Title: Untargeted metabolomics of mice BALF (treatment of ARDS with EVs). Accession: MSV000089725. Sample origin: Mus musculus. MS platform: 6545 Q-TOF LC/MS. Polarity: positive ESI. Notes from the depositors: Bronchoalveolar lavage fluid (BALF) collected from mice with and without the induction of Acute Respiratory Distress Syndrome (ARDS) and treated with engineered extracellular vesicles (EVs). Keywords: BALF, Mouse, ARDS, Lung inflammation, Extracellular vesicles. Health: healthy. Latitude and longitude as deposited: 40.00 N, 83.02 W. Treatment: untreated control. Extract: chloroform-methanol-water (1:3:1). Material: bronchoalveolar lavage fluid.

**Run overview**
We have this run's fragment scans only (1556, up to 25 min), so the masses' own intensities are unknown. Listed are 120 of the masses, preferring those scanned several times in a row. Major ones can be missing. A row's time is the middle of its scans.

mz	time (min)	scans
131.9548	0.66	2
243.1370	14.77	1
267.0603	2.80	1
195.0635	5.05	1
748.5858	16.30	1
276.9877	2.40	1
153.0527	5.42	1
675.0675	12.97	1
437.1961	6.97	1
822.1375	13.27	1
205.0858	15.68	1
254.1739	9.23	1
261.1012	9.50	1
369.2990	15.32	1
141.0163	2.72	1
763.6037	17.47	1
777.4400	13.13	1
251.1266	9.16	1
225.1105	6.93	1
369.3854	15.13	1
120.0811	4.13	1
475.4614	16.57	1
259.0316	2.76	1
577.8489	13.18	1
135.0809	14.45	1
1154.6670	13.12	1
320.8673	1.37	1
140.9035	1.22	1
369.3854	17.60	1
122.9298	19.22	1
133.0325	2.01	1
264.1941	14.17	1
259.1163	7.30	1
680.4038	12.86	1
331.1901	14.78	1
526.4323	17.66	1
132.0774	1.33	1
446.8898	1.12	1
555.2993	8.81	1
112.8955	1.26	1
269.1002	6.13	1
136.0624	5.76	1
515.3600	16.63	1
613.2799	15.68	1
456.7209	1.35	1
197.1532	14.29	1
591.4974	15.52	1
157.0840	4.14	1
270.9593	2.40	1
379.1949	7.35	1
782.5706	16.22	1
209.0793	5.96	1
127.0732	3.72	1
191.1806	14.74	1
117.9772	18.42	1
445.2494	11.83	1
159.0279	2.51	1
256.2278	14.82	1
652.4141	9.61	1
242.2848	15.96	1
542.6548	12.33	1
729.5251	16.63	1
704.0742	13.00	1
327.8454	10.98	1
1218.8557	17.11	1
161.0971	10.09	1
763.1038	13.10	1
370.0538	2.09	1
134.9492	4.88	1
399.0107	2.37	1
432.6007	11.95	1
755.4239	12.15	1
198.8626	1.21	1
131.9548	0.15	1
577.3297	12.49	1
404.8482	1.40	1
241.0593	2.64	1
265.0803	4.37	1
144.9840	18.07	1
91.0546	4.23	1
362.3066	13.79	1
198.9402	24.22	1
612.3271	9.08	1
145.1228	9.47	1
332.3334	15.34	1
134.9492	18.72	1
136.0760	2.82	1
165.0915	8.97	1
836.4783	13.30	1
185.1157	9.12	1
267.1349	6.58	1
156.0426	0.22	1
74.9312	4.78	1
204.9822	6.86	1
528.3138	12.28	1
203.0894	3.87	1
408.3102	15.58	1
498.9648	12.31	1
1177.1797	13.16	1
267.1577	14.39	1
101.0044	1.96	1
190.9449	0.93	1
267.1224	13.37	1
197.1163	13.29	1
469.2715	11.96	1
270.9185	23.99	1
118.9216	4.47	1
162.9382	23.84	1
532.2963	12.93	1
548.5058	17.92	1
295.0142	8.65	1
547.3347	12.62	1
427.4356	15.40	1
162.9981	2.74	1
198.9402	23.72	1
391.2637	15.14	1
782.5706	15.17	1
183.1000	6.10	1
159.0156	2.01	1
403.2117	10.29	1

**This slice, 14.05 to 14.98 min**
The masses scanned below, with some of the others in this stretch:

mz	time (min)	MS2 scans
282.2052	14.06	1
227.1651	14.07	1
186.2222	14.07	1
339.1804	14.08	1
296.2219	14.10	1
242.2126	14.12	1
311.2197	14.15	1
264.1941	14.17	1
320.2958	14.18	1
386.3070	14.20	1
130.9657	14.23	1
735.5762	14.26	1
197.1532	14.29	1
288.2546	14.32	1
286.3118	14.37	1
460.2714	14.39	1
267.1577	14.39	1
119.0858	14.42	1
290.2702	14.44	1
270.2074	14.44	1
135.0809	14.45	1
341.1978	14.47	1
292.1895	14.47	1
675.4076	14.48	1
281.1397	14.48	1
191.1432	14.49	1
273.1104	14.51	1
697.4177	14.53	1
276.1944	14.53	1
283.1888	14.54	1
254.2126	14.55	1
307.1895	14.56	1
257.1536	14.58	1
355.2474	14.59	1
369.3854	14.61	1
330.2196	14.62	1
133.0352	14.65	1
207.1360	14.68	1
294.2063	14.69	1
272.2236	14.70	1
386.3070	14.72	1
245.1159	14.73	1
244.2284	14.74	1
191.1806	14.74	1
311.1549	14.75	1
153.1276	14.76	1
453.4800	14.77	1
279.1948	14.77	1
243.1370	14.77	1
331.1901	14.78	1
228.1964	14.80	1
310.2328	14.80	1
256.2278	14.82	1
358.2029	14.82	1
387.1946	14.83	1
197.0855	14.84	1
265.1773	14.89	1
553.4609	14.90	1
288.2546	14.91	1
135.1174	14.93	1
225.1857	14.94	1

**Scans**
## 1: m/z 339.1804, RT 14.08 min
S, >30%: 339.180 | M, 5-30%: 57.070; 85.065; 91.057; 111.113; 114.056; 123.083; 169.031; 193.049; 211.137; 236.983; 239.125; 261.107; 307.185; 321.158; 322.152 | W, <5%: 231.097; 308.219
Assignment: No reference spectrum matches. No formula scored well.

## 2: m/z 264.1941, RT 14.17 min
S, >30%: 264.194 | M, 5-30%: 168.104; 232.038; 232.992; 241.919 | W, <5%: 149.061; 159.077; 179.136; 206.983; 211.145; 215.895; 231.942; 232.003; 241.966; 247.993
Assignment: The ion is C14H27NNaO2+. Another ion of the same compound would help confirm this.

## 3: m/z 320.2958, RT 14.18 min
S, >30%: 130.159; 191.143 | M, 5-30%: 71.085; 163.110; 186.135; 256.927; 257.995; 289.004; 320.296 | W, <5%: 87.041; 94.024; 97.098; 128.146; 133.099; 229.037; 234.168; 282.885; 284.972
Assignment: C21H38NO+; most likely C21H37NO as [M+H]+. No structure assigned. Class: Benzene and substituted derivatives.
Assigned peaks:
  m/z 71.085 C5H11+
  m/z 130.159 C8H20N+
  m/z 191.143 C13H19O+
  m/z 320.296 C21H38NO+ (precursor)

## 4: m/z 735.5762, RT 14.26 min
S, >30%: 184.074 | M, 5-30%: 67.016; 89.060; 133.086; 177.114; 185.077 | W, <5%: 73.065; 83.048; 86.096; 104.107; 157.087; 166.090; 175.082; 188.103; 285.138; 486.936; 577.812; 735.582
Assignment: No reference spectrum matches. No formula scored well.

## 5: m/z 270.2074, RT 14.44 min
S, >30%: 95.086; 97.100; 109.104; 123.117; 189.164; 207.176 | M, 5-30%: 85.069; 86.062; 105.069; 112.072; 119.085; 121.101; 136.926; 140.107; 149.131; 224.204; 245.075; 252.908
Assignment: The ion is C15H28NO3+.
Assigned peaks:
  m/z 95.086 C7H11+
  m/z 105.069 C8H9+
  m/z 119.085 C9H11+
  m/z 121.101 C9H13+
  m/z 123.117 C9H15+
  m/z 189.164 C14H21+
  m/z 207.176 C14H23O+ loss of CH5NO2

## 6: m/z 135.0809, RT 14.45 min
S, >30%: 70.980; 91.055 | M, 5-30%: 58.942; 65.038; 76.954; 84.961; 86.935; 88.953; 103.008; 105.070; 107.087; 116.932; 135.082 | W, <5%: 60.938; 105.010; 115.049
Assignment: C9H11O+; most likely C9H10O as [M+H]+. No structure assigned. Some main peaks are unassigned, so the spectrum may be mixed.

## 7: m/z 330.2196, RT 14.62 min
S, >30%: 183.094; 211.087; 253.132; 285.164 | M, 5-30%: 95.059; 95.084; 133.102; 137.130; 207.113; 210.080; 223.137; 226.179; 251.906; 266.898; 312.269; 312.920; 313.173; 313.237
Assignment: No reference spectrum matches. No formula scored well.

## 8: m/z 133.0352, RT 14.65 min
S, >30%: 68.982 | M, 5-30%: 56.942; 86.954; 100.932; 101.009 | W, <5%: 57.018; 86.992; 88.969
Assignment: Likely magnesium adduct ion: MgC3H9O4+.

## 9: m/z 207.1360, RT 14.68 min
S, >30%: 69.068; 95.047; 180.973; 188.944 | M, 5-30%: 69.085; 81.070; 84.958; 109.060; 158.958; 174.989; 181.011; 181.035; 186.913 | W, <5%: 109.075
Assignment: Tentative composition C11H20NaO2+. Another ion of the same compound would help confirm this. Some main peaks are unassigned, so the spectrum may be mixed.

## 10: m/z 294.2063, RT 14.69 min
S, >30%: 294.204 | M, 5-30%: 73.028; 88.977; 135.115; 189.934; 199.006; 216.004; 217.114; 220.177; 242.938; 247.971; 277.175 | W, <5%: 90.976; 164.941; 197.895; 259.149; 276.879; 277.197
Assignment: Tentative composition C15H29NNaO3+. Another ion of the same compound would help confirm this.

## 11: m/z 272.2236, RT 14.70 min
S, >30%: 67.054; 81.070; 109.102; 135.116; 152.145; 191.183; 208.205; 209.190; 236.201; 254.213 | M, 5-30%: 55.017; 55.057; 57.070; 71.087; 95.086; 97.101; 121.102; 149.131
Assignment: The ion is C15H30NO3+.
Assigned peaks:
  m/z 57.070 C4H9+
  m/z 67.054 C5H7+
  m/z 81.070 C6H9+
  m/z 95.086 C7H11+
  m/z 97.101 C7H13+
  m/z 109.102 C8H13+
  m/z 121.102 C9H13+
  m/z 135.116 C10H15+
  m/z 209.190 C14H25O+ loss of CH5NO2
  m/z 236.201 C15H26NO+ loss of 2 H2O

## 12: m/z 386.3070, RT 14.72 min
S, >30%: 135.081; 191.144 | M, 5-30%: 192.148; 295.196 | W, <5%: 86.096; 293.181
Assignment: [M+NH4]+ of C25H36O2; best candidate, uncertain: 2,2'-Methylenebis(6-tert-butyl-4-ethylphenol), CCc1cc(Cc2cc(CC)cc(C(C)(C)C)c2O)c(O)c(C(C)(C)C)c1. Class: Benzene and substituted derivatives.
Assigned peaks:
  m/z 135.081 C9H11O+
  m/z 191.144 C13H19O+
Ranked candidates for C25H36O2 [M+NH4]+:
  2,2'-Methylenebis(6-tert-butyl-4-ethylphenol), CCc1cc(Cc2cc(CC)cc(C(C)(C)C)c2O)c(O)c(C(C)(C)C)c1, p=0.64
  COc1c(Cc2cc(C)cc(C(C)(C)C)c2OC)cc(C)cc1C(C)(C)C, p=0.16
  other, p=0.20

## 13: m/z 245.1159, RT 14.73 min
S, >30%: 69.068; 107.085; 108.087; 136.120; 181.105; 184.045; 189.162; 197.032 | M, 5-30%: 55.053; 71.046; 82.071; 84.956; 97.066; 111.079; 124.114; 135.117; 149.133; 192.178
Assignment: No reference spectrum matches. No formula scored well.

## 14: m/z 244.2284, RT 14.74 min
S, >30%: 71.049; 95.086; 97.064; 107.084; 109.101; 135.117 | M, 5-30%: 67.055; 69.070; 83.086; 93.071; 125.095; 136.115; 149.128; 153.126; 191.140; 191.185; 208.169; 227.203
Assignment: Tentative composition C14H30NO2+. Another ion of the same compound would help confirm this.

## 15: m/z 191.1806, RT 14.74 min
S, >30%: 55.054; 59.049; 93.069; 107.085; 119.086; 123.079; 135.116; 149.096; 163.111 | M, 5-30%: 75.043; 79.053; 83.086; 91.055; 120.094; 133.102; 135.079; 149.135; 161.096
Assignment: The ion is C14H23+.

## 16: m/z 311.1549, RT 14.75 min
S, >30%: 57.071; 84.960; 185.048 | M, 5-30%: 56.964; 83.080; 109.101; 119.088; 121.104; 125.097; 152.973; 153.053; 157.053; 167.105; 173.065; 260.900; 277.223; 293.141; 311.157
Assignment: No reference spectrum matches. No formula scored well.

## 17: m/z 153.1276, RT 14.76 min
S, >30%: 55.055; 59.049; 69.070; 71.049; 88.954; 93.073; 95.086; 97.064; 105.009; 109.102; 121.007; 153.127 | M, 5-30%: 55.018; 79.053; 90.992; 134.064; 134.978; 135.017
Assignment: The ion is C10H17O+.

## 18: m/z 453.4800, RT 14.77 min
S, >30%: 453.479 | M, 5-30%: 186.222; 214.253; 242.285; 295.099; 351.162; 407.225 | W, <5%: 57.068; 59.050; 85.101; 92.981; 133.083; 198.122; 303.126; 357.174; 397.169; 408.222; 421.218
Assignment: Tentative composition C29H61N2O+.

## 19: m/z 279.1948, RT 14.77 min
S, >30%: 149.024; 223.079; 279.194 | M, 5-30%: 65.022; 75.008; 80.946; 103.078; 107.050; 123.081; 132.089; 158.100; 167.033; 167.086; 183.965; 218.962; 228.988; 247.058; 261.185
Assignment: Tentative composition C15H28NaO3+. Another ion of the same compound would help confirm this. Some main peaks are unassigned, so the spectrum may be mixed.

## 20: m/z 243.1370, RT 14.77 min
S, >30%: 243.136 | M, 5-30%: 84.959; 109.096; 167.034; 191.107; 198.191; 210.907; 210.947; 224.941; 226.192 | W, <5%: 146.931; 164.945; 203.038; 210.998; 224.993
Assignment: Tentative composition C14H20NaO2+. Another ion of the same compound would help confirm this.

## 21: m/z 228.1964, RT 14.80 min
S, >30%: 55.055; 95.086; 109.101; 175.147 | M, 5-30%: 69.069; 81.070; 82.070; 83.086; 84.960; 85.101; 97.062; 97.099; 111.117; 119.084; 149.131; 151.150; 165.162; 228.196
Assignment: The ion is C13H26NO2+.
Assigned peaks:
  m/z 55.055 C4H7+
  m/z 81.070 C6H9+
  m/z 83.086 C6H11+
  m/z 85.101 C6H13+
  m/z 95.086 C7H11+
  m/z 109.101 C8H13+
  m/z 111.117 C8H15+
  m/z 228.196 C13H26NO2+ (precursor)

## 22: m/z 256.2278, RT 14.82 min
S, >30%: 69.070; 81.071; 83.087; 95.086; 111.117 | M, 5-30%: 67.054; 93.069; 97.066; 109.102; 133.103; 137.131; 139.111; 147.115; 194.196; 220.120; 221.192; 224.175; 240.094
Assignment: C15H30NO2+; most likely C15H26O2 as [M+NH4]+. No structure assigned.
Assigned peaks:
  m/z 67.054 C5H7+
  m/z 69.070 C5H9+
  m/z 81.071 C6H9+
  m/z 93.069 C7H9+
  m/z 95.086 C7H11+
  m/z 109.102 C8H13+
  m/z 111.117 C8H15+
  m/z 139.111 C9H15O+

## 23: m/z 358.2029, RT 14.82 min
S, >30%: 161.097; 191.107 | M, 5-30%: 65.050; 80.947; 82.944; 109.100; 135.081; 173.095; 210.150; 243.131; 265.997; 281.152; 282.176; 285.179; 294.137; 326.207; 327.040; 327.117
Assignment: [M+NH4]+ of C21H24O4; best candidate, uncertain: Bisphenol A diglycidyl ether, CC(C)(c1ccc(OCC2CO2)cc1)c1ccc(OCC2CO2)cc1. Class: Benzene and substituted derivatives.
Assigned peaks:
  m/z 135.081 C9H11O+
  m/z 161.097 C11H13O+
  m/z 191.107 C12H15O2+
  m/z 210.150 C12H20NO2+
Ranked candidates for C21H24O4 [M+NH4]+:
  Bisphenol A diglycidyl ether, CC(C)(c1ccc(OCC2CO2)cc1)c1ccc(OCC2CO2)cc1, p=0.58
  other, p=0.42

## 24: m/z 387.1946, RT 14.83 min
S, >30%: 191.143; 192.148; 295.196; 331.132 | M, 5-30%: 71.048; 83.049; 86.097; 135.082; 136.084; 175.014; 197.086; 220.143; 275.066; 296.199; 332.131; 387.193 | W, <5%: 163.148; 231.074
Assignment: Tentative composition C21H27N2O5+. This scan alone may not settle the call.

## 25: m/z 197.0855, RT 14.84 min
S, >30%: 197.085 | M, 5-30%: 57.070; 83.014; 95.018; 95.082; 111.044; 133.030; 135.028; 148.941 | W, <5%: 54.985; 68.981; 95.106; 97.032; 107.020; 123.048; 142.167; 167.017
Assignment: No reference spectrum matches. No formula scored well.

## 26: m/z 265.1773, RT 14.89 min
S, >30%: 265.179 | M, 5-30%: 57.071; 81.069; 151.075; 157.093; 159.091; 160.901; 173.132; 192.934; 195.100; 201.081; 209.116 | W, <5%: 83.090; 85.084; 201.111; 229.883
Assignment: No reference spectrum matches. No formula scored well.

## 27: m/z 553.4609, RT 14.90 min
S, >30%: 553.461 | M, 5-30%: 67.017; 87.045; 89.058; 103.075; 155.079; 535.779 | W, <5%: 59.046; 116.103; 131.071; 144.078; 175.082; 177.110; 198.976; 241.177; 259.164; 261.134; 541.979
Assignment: The ion is C35H62NaO3+. Another ion of the same compound would help confirm this.

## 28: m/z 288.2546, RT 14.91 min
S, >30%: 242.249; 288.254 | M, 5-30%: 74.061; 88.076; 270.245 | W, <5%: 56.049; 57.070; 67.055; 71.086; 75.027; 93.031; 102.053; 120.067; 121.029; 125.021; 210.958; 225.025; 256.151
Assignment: C16H34NO3+; most likely C16H33NO3 as [M+H]+. No structure assigned. Class: Carboxylic acids and derivatives.
Assigned peaks:
  m/z 56.049 C3H6N+
  m/z 57.070 C4H9+
  m/z 67.055 C5H7+
  m/z 71.086 C5H11+
  m/z 74.061 C3H8NO+
  m/z 88.076 C4H10NO+
  m/z 120.067 C4H10NO3+
  m/z 242.249 C15H32NO+ loss of CH2O2
  m/z 288.254 C16H34NO3+ (precursor)
Ranked candidates for C16H33NO3 [M+H]+:
  2-[dodecyl(2-hydroxyethyl)amino]acetic acid, CCCCCCCCCCCCN(CCO)CC(=O)O, p=0.25
  other, p=0.75

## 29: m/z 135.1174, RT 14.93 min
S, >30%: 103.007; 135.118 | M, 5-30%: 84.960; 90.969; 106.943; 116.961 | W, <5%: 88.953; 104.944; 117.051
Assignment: Tentative composition C10H15+. This scan alone may not settle the call.

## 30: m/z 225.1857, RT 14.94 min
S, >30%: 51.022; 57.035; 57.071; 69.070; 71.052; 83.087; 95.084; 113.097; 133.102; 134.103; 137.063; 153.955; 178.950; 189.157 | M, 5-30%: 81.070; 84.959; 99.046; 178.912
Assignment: The ion is C14H25O2+. Some main peaks are unassigned, so the spectrum may be mixed.

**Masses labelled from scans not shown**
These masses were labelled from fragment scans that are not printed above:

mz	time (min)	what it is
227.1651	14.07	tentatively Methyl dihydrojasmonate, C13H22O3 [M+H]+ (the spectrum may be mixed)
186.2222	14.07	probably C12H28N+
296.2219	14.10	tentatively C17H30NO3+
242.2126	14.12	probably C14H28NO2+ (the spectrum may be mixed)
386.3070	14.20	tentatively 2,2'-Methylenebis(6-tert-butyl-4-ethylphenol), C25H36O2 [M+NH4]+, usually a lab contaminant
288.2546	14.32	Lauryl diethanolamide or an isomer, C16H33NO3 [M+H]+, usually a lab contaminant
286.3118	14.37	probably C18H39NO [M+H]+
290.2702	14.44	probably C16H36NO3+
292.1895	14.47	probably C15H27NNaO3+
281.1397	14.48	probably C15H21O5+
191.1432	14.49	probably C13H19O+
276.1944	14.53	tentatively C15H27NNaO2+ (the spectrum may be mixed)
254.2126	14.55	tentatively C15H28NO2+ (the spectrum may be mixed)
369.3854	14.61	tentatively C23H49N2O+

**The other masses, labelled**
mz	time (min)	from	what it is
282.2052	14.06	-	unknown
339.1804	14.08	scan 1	unknown
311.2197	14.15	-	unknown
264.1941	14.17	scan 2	probably C14H27NNaO2+
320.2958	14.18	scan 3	probably C21H37NO [M+H]+
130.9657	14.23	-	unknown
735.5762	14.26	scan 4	unknown
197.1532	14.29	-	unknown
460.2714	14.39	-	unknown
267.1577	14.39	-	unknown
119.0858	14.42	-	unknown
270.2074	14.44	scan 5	C15H28NO3+
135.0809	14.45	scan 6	probably C9H10O [M+H]+ (the spectrum may be mixed)
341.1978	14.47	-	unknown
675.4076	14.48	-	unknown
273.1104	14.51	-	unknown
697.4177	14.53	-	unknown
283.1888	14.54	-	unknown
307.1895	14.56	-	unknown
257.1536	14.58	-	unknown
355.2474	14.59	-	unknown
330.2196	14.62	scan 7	unknown
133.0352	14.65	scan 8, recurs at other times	probably a magnesium adduct ion (perhaps background, or a peak's tail)
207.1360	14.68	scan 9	tentatively C11H20NaO2+ (the spectrum may be mixed)
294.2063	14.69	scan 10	tentatively C15H29NNaO3+
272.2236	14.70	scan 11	C15H30NO3+
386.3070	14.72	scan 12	tentatively 2,2'-Methylenebis(6-tert-butyl-4-ethylphenol), C25H36O2 [M+NH4]+, usually a lab contaminant
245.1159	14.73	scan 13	unknown
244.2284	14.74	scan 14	tentatively C14H30NO2+
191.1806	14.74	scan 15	probably C14H23+
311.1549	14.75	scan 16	unknown
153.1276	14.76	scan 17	probably C10H17O+
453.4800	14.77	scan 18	tentatively C29H61N2O+
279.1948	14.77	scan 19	tentatively C15H28NaO3+ (the spectrum may be mixed)
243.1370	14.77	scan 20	tentatively C14H20NaO2+
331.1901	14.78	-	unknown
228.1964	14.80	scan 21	C13H26NO2+
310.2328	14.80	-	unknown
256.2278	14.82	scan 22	probably C15H26O2 [M+NH4]+
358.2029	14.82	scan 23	tentatively Bisphenol A diglycidyl ether, C21H24O4 [M+NH4]+, usually a lab contaminant
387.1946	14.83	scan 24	tentatively C21H27N2O5+
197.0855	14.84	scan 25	unknown
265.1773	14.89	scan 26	unknown
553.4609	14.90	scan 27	probably C35H62NaO3+
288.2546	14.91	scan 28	probably C16H33NO3 [M+H]+
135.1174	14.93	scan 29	tentatively C10H15+
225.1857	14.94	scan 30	probably C14H25O2+ (the spectrum may be mixed)